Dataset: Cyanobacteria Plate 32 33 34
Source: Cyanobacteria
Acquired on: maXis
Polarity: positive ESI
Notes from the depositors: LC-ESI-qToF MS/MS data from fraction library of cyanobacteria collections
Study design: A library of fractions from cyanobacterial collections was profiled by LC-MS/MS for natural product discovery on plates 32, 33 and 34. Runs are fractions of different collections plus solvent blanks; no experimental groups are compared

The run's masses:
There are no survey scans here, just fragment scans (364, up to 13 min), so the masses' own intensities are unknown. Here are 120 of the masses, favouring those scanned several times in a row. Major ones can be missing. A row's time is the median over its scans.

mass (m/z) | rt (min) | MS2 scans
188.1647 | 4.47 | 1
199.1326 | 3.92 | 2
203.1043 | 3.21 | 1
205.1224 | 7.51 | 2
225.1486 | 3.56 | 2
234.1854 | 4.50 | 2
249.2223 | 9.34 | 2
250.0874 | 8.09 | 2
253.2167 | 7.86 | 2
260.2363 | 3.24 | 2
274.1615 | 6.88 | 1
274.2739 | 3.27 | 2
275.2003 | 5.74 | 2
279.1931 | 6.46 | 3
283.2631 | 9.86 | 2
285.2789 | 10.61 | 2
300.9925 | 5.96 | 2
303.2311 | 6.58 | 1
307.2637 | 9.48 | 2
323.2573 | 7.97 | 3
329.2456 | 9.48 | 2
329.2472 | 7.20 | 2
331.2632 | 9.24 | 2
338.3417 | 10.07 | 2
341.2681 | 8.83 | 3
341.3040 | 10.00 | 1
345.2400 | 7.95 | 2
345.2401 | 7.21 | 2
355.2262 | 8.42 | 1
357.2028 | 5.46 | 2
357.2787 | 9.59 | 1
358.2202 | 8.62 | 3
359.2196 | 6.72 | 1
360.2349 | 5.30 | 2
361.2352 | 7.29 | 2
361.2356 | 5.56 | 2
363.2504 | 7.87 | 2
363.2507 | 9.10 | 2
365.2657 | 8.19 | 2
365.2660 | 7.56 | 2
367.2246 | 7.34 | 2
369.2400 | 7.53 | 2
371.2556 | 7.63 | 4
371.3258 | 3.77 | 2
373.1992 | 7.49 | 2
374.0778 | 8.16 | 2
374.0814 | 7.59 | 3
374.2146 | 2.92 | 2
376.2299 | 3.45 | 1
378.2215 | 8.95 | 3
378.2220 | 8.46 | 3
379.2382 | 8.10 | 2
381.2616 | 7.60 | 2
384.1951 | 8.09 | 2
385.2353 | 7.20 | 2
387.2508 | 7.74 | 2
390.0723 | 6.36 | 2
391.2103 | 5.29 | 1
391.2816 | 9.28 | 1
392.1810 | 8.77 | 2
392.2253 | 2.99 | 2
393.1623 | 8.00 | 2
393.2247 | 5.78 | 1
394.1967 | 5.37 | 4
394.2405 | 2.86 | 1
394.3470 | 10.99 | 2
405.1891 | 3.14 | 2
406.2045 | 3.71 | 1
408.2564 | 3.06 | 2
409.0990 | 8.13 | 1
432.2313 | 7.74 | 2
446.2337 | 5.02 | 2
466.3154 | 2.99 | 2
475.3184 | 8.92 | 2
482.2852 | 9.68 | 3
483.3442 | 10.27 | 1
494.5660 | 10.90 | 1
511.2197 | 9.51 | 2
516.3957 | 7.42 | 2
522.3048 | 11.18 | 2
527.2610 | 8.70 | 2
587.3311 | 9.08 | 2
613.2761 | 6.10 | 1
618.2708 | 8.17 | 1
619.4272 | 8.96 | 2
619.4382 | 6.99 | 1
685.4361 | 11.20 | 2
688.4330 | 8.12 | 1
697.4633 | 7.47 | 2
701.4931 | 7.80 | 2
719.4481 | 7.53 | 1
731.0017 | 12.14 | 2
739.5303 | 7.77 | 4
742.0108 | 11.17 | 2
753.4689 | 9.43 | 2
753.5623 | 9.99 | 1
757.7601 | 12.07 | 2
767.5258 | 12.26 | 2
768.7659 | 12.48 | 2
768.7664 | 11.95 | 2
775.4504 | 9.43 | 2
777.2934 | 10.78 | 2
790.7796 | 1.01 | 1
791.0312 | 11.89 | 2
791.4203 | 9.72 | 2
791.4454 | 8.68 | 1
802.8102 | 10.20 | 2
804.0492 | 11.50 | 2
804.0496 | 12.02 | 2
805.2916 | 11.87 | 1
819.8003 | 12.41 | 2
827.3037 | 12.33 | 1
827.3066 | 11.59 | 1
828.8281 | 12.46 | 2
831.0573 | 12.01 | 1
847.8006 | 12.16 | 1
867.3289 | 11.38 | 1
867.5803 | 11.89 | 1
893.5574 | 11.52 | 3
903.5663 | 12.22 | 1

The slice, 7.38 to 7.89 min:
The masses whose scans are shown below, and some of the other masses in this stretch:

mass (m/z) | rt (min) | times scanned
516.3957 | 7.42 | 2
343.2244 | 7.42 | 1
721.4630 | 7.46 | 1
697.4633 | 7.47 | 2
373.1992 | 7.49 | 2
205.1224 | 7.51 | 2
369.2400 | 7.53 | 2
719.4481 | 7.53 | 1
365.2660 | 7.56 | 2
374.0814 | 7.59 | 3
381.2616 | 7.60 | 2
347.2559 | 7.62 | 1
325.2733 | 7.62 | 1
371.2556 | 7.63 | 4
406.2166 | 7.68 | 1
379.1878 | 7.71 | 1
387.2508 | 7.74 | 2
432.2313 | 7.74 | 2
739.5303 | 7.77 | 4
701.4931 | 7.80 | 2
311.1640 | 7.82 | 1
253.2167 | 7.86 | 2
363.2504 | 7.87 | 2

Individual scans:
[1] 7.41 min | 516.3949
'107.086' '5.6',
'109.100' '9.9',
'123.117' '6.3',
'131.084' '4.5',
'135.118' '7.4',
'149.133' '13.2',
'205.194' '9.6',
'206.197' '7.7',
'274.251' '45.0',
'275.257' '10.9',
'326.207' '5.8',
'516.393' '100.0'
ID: By mass alone: 149.133 C11H17+, 123.117 C9H15+, 107.086 C8H11+.

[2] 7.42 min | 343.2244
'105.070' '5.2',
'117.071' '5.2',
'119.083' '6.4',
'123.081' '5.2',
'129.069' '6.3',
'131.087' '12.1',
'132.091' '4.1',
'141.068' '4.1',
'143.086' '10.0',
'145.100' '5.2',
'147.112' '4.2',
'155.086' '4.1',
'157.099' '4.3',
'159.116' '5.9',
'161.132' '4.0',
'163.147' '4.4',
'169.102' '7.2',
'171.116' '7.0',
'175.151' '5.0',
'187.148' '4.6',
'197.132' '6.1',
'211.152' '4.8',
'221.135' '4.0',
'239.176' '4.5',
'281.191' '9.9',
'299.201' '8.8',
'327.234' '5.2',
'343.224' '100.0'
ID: Ion formula probably C20H32NaO3+. Confidence 0.85.
Peak formulas, by exact mass:
  m/z 105.070 C8H9+
  m/z 123.081 C8H11O+
  m/z 129.069 C10H9+
  m/z 143.086 C11H11+
  m/z 145.100 C11H13+ (loss of C9H19NaO3)
  m/z 155.086 C12H11+
  m/z 159.116 C12H15+ (loss of C8H17NaO3)
  m/z 161.132 C12H17+ (loss of C8H15NaO3)
  m/z 163.147 C12H19+ (loss of C8H13NaO3)
  m/z 169.102 C13H13+
  m/z 171.116 C13H15+
  m/z 187.148 C14H19+ (loss of C6H13NaO3)
  m/z 343.224 precursor

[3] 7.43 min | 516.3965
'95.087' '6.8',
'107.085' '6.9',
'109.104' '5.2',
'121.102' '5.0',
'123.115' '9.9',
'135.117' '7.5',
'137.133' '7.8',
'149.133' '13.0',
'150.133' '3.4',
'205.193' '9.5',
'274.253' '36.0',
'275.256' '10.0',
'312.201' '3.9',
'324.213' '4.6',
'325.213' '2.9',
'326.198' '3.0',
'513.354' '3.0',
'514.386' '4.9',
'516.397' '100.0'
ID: By mass alone: 149.133 C11H17+, 137.133 C10H17+, 135.117 C10H15+, 121.102 C9H13+, 107.085 C8H11+.

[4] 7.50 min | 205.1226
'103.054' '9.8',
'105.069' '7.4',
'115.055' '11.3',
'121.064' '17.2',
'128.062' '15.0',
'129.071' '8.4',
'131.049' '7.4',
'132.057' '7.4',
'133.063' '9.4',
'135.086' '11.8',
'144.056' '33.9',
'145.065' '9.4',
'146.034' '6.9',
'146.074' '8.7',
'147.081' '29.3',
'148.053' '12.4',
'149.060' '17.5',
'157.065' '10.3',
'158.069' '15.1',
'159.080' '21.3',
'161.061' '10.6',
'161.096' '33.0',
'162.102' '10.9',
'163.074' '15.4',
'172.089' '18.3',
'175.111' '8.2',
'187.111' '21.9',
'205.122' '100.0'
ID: The ion is C13H17O2+. Confidence 1.00.
Peak formulas, by exact mass:
  m/z 103.054 C8H7+ (loss of C5H10O2)
  m/z 105.069 C8H9+ (loss of C5H8O2)
  m/z 115.055 C9H7+ (loss of C4H10O2)
  m/z 121.064 C8H9O+ (loss of C5H8O)
  m/z 128.062 C10H8+•
  m/z 131.049 C9H7O+ (loss of C4H10O)
  m/z 132.057 C9H8O+•
  m/z 145.065 C10H9O+ (loss of C3H8O)
  m/z 146.074 C10H10O+•
  m/z 147.081 C10H11O+ (loss of C3H6O)
  m/z 149.060 C9H9O2+ (loss of C4H8)
  m/z 157.065 C11H9O+
  m/z 159.080 C11H11O+ (loss of C2H6O)
  m/z 161.061 C10H9O2+ (loss of C3H8)
  m/z 161.096 C11H13O+ (loss of C2H4O)
  m/z 163.074 C10H11O2+ (loss of C3H6)
  m/z 172.089 C12H12O+•
  m/z 175.111 C12H15O+ (loss of CH2O)
  m/z 187.111 C13H15O+ (loss of H2O)
  m/z 205.122 precursor

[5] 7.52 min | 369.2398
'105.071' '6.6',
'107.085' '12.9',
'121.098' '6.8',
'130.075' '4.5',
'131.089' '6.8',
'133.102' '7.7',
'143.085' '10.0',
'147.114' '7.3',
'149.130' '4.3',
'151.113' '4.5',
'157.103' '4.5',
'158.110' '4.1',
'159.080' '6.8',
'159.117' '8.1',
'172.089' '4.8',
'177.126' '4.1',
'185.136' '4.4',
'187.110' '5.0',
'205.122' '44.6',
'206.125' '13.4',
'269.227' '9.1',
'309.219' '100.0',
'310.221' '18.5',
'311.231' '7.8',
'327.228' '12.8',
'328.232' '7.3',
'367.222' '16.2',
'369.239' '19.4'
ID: C22H34NaO3+; most likely C22H34O3 as [M+Na]+. No structure assigned. Confidence 0.91. Class: Prenol lipids.
Peak formulas, by exact mass:
  m/z 105.071 C8H9+
  m/z 107.085 C8H11+
  m/z 133.102 C10H13+
  m/z 143.085 C11H11+
  m/z 151.113 C10H15O+
  m/z 159.080 C11H11O+
  m/z 159.117 C12H15+
  m/z 187.110 C11H16NaO+ (loss of C11H18O2)
  m/z 205.122 C13H17O2+ (loss of C9H17NaO)
  m/z 269.227 C20H29+ (loss of C2H5NaO3)
  m/z 309.219 C20H30NaO+ (loss of C2H4O2)
  m/z 327.228 C20H32NaO2+ (loss of C2H2O)
  m/z 369.239 precursor

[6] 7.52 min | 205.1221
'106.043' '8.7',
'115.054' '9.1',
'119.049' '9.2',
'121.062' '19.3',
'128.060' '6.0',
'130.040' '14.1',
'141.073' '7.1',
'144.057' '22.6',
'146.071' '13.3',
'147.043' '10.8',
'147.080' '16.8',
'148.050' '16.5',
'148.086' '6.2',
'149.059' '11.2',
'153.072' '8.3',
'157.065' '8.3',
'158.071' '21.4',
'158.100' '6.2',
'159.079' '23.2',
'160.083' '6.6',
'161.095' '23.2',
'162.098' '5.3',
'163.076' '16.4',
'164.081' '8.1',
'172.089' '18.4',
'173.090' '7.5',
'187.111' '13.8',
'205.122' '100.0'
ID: The ion is C13H17O2+. Confidence 0.99.
Peak formulas, by exact mass:
  m/z 115.054 C9H7+ (loss of C4H10O2)
  m/z 119.049 C8H7O+ (loss of C5H10O)
  m/z 144.057 C10H8O+•
  m/z 147.080 C10H11O+ (loss of C3H6O)
  m/z 149.059 C9H9O2+ (loss of C4H8)
  m/z 157.065 C11H9O+
  m/z 159.079 C11H11O+ (loss of C2H6O)
  m/z 161.095 C11H13O+ (loss of C2H4O)
  m/z 163.076 C10H11O2+ (loss of C3H6)
  m/z 172.089 C12H12O+•
  m/z 187.111 C13H15O+ (loss of H2O)
  m/z 205.122 precursor

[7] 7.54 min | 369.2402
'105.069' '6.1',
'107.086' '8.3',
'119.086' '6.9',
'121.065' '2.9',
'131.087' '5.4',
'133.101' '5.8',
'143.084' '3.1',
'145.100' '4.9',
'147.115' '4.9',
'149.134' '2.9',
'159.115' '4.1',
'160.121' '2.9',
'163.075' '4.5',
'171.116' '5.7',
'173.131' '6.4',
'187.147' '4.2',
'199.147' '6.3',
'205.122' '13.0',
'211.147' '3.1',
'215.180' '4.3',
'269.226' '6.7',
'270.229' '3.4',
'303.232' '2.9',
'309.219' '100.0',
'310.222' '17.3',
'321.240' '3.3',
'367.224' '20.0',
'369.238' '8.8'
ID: C22H34NaO3+; most likely C22H34O3 as [M+Na]+. No structure assigned. Confidence 0.92.
Peak formulas, by exact mass:
  m/z 105.069 C8H9+
  m/z 107.086 C8H11+
  m/z 119.086 C9H11+
  m/z 133.101 C10H13+
  m/z 145.100 C11H13+
  m/z 163.075 C10H11O2+
  m/z 171.116 C13H15+ (loss of C9H19NaO3)
  m/z 173.131 C13H17+ (loss of C9H17NaO3)
  m/z 205.122 C13H17O2+ (loss of C9H17NaO)
  m/z 215.180 C16H23+ (loss of C6H11NaO3)
  m/z 309.219 C20H30NaO+ (loss of C2H4O2)
  m/z 369.238 precursor

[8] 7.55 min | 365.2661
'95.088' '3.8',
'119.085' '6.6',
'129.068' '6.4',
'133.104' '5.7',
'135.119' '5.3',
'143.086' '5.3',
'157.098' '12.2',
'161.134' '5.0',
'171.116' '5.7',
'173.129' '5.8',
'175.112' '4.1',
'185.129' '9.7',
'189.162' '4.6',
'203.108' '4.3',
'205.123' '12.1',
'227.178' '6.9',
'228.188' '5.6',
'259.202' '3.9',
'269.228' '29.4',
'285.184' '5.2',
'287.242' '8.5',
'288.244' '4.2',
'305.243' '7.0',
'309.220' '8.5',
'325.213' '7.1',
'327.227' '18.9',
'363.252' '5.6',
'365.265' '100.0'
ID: Precursor loses C2H4O2 to 305.243. By mass alone: 143.086 C11H11+, 119.085 C9H11+.

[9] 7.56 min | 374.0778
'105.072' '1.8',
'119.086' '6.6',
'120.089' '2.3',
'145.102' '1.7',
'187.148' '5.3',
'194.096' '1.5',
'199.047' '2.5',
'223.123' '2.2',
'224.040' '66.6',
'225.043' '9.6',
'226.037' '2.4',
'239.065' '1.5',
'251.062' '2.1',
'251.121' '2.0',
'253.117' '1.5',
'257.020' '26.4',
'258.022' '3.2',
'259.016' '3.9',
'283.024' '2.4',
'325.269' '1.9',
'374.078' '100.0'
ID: C21H16N3S2+; most likely C21H15N3S2 as [M+H]+. No structure assigned. Confidence 0.76.
Peak formulas, by exact mass:
  m/z 224.040 C13H8N2S+•
  m/z 257.020 C13H9N2S2+ (loss of C8H7N)
  m/z 374.078 precursor

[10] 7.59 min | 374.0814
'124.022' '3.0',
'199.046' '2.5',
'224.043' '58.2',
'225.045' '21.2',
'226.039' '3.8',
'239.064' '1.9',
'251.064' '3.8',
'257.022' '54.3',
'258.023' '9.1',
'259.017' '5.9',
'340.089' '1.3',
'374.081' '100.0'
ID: [M+H]+ of C16H20ClNO5S; a weak lead is CCOC(=Cc1oc2ccc(Cl)cc2[n+]1CCCS(=O)(=O)[O-])CC or something close to it. Confidence 0.53.
Peak formulas, by exact mass:
  m/z 124.022 C6H6NS+
  m/z 224.043 C12H13ClS+•
  m/z 251.064 C14H16ClS+ (loss of C2H5NO5)
  m/z 257.022 C11H10ClO5+ (loss of C5H11NS)
  m/z 374.081 precursor
Candidates for C16H20ClNO5S [M+H]+, with the chance of each:
  CCOC(=Cc1oc2ccc(Cl)cc2[n+]1CCCS(=O)(=O)[O-])CC 10%
  not listed 90%

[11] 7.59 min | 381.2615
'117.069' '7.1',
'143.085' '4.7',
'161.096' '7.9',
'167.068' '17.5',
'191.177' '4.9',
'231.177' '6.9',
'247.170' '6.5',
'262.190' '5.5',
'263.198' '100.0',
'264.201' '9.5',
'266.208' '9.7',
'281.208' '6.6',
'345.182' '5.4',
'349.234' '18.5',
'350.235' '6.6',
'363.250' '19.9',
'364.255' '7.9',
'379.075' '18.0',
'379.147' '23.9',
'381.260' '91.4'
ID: Formula candidates: C20H38NaO5+ 0.10. Precursor loses H2O to 363.250, CH4O to 349.234.

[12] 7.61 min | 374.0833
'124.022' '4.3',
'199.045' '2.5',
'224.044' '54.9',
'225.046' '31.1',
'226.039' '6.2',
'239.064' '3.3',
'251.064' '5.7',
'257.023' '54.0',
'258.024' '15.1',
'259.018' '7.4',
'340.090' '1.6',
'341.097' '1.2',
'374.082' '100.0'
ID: The ion is C16H21ClNO5S+. Confidence 0.96.
Peak formulas, by exact mass:
  m/z 124.022 C6H6NS+
  m/z 225.046 C15H10Cl+
  m/z 226.039 C11H11ClO3+•
  m/z 239.064 C13H16ClS+ (loss of C3H5NO5)
  m/z 251.064 C14H16ClS+ (loss of C2H5NO5)
  m/z 257.023 C8H14ClO5S+ (loss of C8H7N)
  m/z 259.018 C11H12ClO3S+ (loss of C5H9NO2)
  m/z 374.082 precursor

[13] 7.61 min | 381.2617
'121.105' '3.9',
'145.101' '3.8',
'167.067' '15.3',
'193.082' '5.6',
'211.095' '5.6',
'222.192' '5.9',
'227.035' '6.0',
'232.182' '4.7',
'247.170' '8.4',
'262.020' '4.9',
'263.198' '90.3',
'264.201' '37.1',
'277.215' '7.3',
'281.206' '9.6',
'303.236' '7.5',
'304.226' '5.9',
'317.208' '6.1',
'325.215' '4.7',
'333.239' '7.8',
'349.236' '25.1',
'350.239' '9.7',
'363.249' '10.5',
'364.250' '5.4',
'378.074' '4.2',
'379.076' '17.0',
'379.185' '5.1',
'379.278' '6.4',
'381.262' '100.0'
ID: Precursor loses H2O to 363.249, CH4O to 349.236.

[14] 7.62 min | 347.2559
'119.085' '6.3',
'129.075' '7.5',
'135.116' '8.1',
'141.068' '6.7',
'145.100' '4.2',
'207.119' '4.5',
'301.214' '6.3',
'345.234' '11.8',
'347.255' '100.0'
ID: Ion formula probably C20H36NaO3+.

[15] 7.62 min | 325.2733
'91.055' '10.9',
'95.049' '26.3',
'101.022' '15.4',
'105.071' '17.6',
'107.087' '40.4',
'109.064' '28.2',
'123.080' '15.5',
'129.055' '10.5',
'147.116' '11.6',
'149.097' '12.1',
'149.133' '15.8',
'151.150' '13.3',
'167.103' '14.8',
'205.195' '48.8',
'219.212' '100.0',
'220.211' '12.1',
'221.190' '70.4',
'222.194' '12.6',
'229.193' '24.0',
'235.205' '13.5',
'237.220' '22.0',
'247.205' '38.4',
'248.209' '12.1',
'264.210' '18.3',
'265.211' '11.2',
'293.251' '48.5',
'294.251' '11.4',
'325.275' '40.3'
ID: Ion formula probably C20H37O3+. Confidence 0.61.
Peak formulas, by exact mass:
  m/z 91.055 C7H7+
  m/z 95.049 C6H7O+
  m/z 107.087 C8H11+
  m/z 109.064 C7H9O+
  m/z 123.080 C8H11O+
  m/z 129.055 C6H9O3+ (loss of C14H28)
  m/z 147.116 C11H15+
  m/z 149.097 C10H13O+
  m/z 149.133 C11H17+ (loss of C9H20O3)
  m/z 205.195 C15H25+ (loss of C5H12O3)
  m/z 219.212 C16H27+ (loss of C4H10O3)
  m/z 221.190 C15H25O+ (loss of C5H12O2)
  m/z 229.193 C17H25+
  m/z 235.205 C16H27O+ (loss of C4H10O2)
  m/z 237.220 C16H29O+ (loss of C4H8O2)
  m/z 247.205 C17H27O+
  m/z 325.275 precursor

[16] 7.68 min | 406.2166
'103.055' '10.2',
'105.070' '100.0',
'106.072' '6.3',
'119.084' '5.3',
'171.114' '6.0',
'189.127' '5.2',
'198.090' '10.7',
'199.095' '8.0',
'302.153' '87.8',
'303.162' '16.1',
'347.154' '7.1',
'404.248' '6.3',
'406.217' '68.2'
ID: Ion formula probably C29H28NO+. Confidence 0.72.
Peak formulas, by exact mass:
  m/z 103.055 C8H7+
  m/z 105.070 C8H9+
  m/z 189.127 C13H17O+
  m/z 198.090 C13H12NO+
  m/z 302.153 C21H20NO+ (loss of C8H8)
  m/z 303.162 C21H21NO+•
  m/z 406.217 precursor

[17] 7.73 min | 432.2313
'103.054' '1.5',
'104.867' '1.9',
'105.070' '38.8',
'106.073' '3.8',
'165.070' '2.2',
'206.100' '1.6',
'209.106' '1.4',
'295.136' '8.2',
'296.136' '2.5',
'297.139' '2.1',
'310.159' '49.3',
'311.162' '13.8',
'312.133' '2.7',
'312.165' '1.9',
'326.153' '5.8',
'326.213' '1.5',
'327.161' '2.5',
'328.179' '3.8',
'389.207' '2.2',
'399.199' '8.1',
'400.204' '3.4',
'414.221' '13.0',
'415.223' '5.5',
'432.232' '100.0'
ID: Formula candidates: C23H34N3O3S+ 0.33. Precursor loses H2O to 414.221. By mass alone: 105.070 C8H9+.

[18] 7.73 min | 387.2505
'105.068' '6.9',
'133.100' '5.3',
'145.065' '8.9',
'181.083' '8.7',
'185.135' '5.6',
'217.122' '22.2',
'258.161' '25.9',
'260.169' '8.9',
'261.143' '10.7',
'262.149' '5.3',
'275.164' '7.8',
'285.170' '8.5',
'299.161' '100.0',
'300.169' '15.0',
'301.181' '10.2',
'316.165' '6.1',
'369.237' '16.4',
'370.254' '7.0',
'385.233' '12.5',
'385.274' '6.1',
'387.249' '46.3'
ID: Formula candidates: C19H35N2O6+ 0.28; C22H36NaO4+ 0.10.

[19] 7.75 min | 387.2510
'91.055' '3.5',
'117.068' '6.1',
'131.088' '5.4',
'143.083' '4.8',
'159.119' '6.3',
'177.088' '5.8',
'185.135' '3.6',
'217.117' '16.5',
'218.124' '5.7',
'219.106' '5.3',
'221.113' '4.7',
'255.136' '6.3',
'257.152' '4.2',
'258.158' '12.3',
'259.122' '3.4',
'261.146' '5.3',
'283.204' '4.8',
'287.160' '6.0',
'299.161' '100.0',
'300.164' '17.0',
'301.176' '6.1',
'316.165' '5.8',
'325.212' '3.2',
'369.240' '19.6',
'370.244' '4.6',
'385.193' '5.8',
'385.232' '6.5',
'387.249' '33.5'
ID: Ion formula probably C24H35O4+. This spectrum alone may not be enough to confirm it.

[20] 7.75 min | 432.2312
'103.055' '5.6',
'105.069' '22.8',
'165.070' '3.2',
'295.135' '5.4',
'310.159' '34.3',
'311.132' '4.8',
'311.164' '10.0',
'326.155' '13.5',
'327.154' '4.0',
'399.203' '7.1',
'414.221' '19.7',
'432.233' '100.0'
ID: Formula candidates: C23H34N3O3S+ 0.36. Precursor loses H2O to 414.221. By mass alone: 105.069 C8H9+, 103.055 C8H7+.

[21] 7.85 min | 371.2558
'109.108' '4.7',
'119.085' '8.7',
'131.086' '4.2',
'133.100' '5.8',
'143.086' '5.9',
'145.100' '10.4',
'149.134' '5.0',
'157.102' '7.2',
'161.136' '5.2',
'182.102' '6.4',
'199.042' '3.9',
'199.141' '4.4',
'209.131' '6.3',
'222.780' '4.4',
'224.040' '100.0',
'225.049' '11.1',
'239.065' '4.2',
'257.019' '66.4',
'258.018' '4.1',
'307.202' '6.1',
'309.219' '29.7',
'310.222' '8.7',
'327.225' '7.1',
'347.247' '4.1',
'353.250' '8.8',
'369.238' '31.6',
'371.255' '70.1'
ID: By mass alone: 157.102 C12H13+, 143.086 C11H11+, 119.085 C9H11+.

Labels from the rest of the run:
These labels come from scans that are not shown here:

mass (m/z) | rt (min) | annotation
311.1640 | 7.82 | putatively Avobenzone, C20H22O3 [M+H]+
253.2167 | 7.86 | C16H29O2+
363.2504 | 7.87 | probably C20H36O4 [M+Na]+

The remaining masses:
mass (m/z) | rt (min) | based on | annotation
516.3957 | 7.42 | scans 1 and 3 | not assigned
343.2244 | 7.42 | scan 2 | tentatively C20H32NaO3+
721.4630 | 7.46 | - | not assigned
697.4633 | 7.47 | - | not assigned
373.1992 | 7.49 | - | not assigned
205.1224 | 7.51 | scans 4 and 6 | C13H17O2+
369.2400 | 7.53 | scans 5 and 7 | probably C22H34O3 [M+Na]+
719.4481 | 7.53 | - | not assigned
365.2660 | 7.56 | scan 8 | not assigned
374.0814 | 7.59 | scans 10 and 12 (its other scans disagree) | tentatively CCOC(=Cc1oc2ccc(Cl)cc2[n+]1CCCS(=O)(=O)[O-])CC or an isomer, C16H20ClNO5S [M+H]+
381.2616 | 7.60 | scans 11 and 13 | not assigned
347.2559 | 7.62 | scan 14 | tentatively C20H36NaO3+
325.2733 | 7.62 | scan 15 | tentatively C20H37O3+
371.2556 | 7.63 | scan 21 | not assigned
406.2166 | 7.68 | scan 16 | tentatively C29H28NO+
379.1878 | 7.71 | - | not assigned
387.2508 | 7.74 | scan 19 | tentatively C24H35O4+
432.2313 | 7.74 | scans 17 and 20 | not assigned
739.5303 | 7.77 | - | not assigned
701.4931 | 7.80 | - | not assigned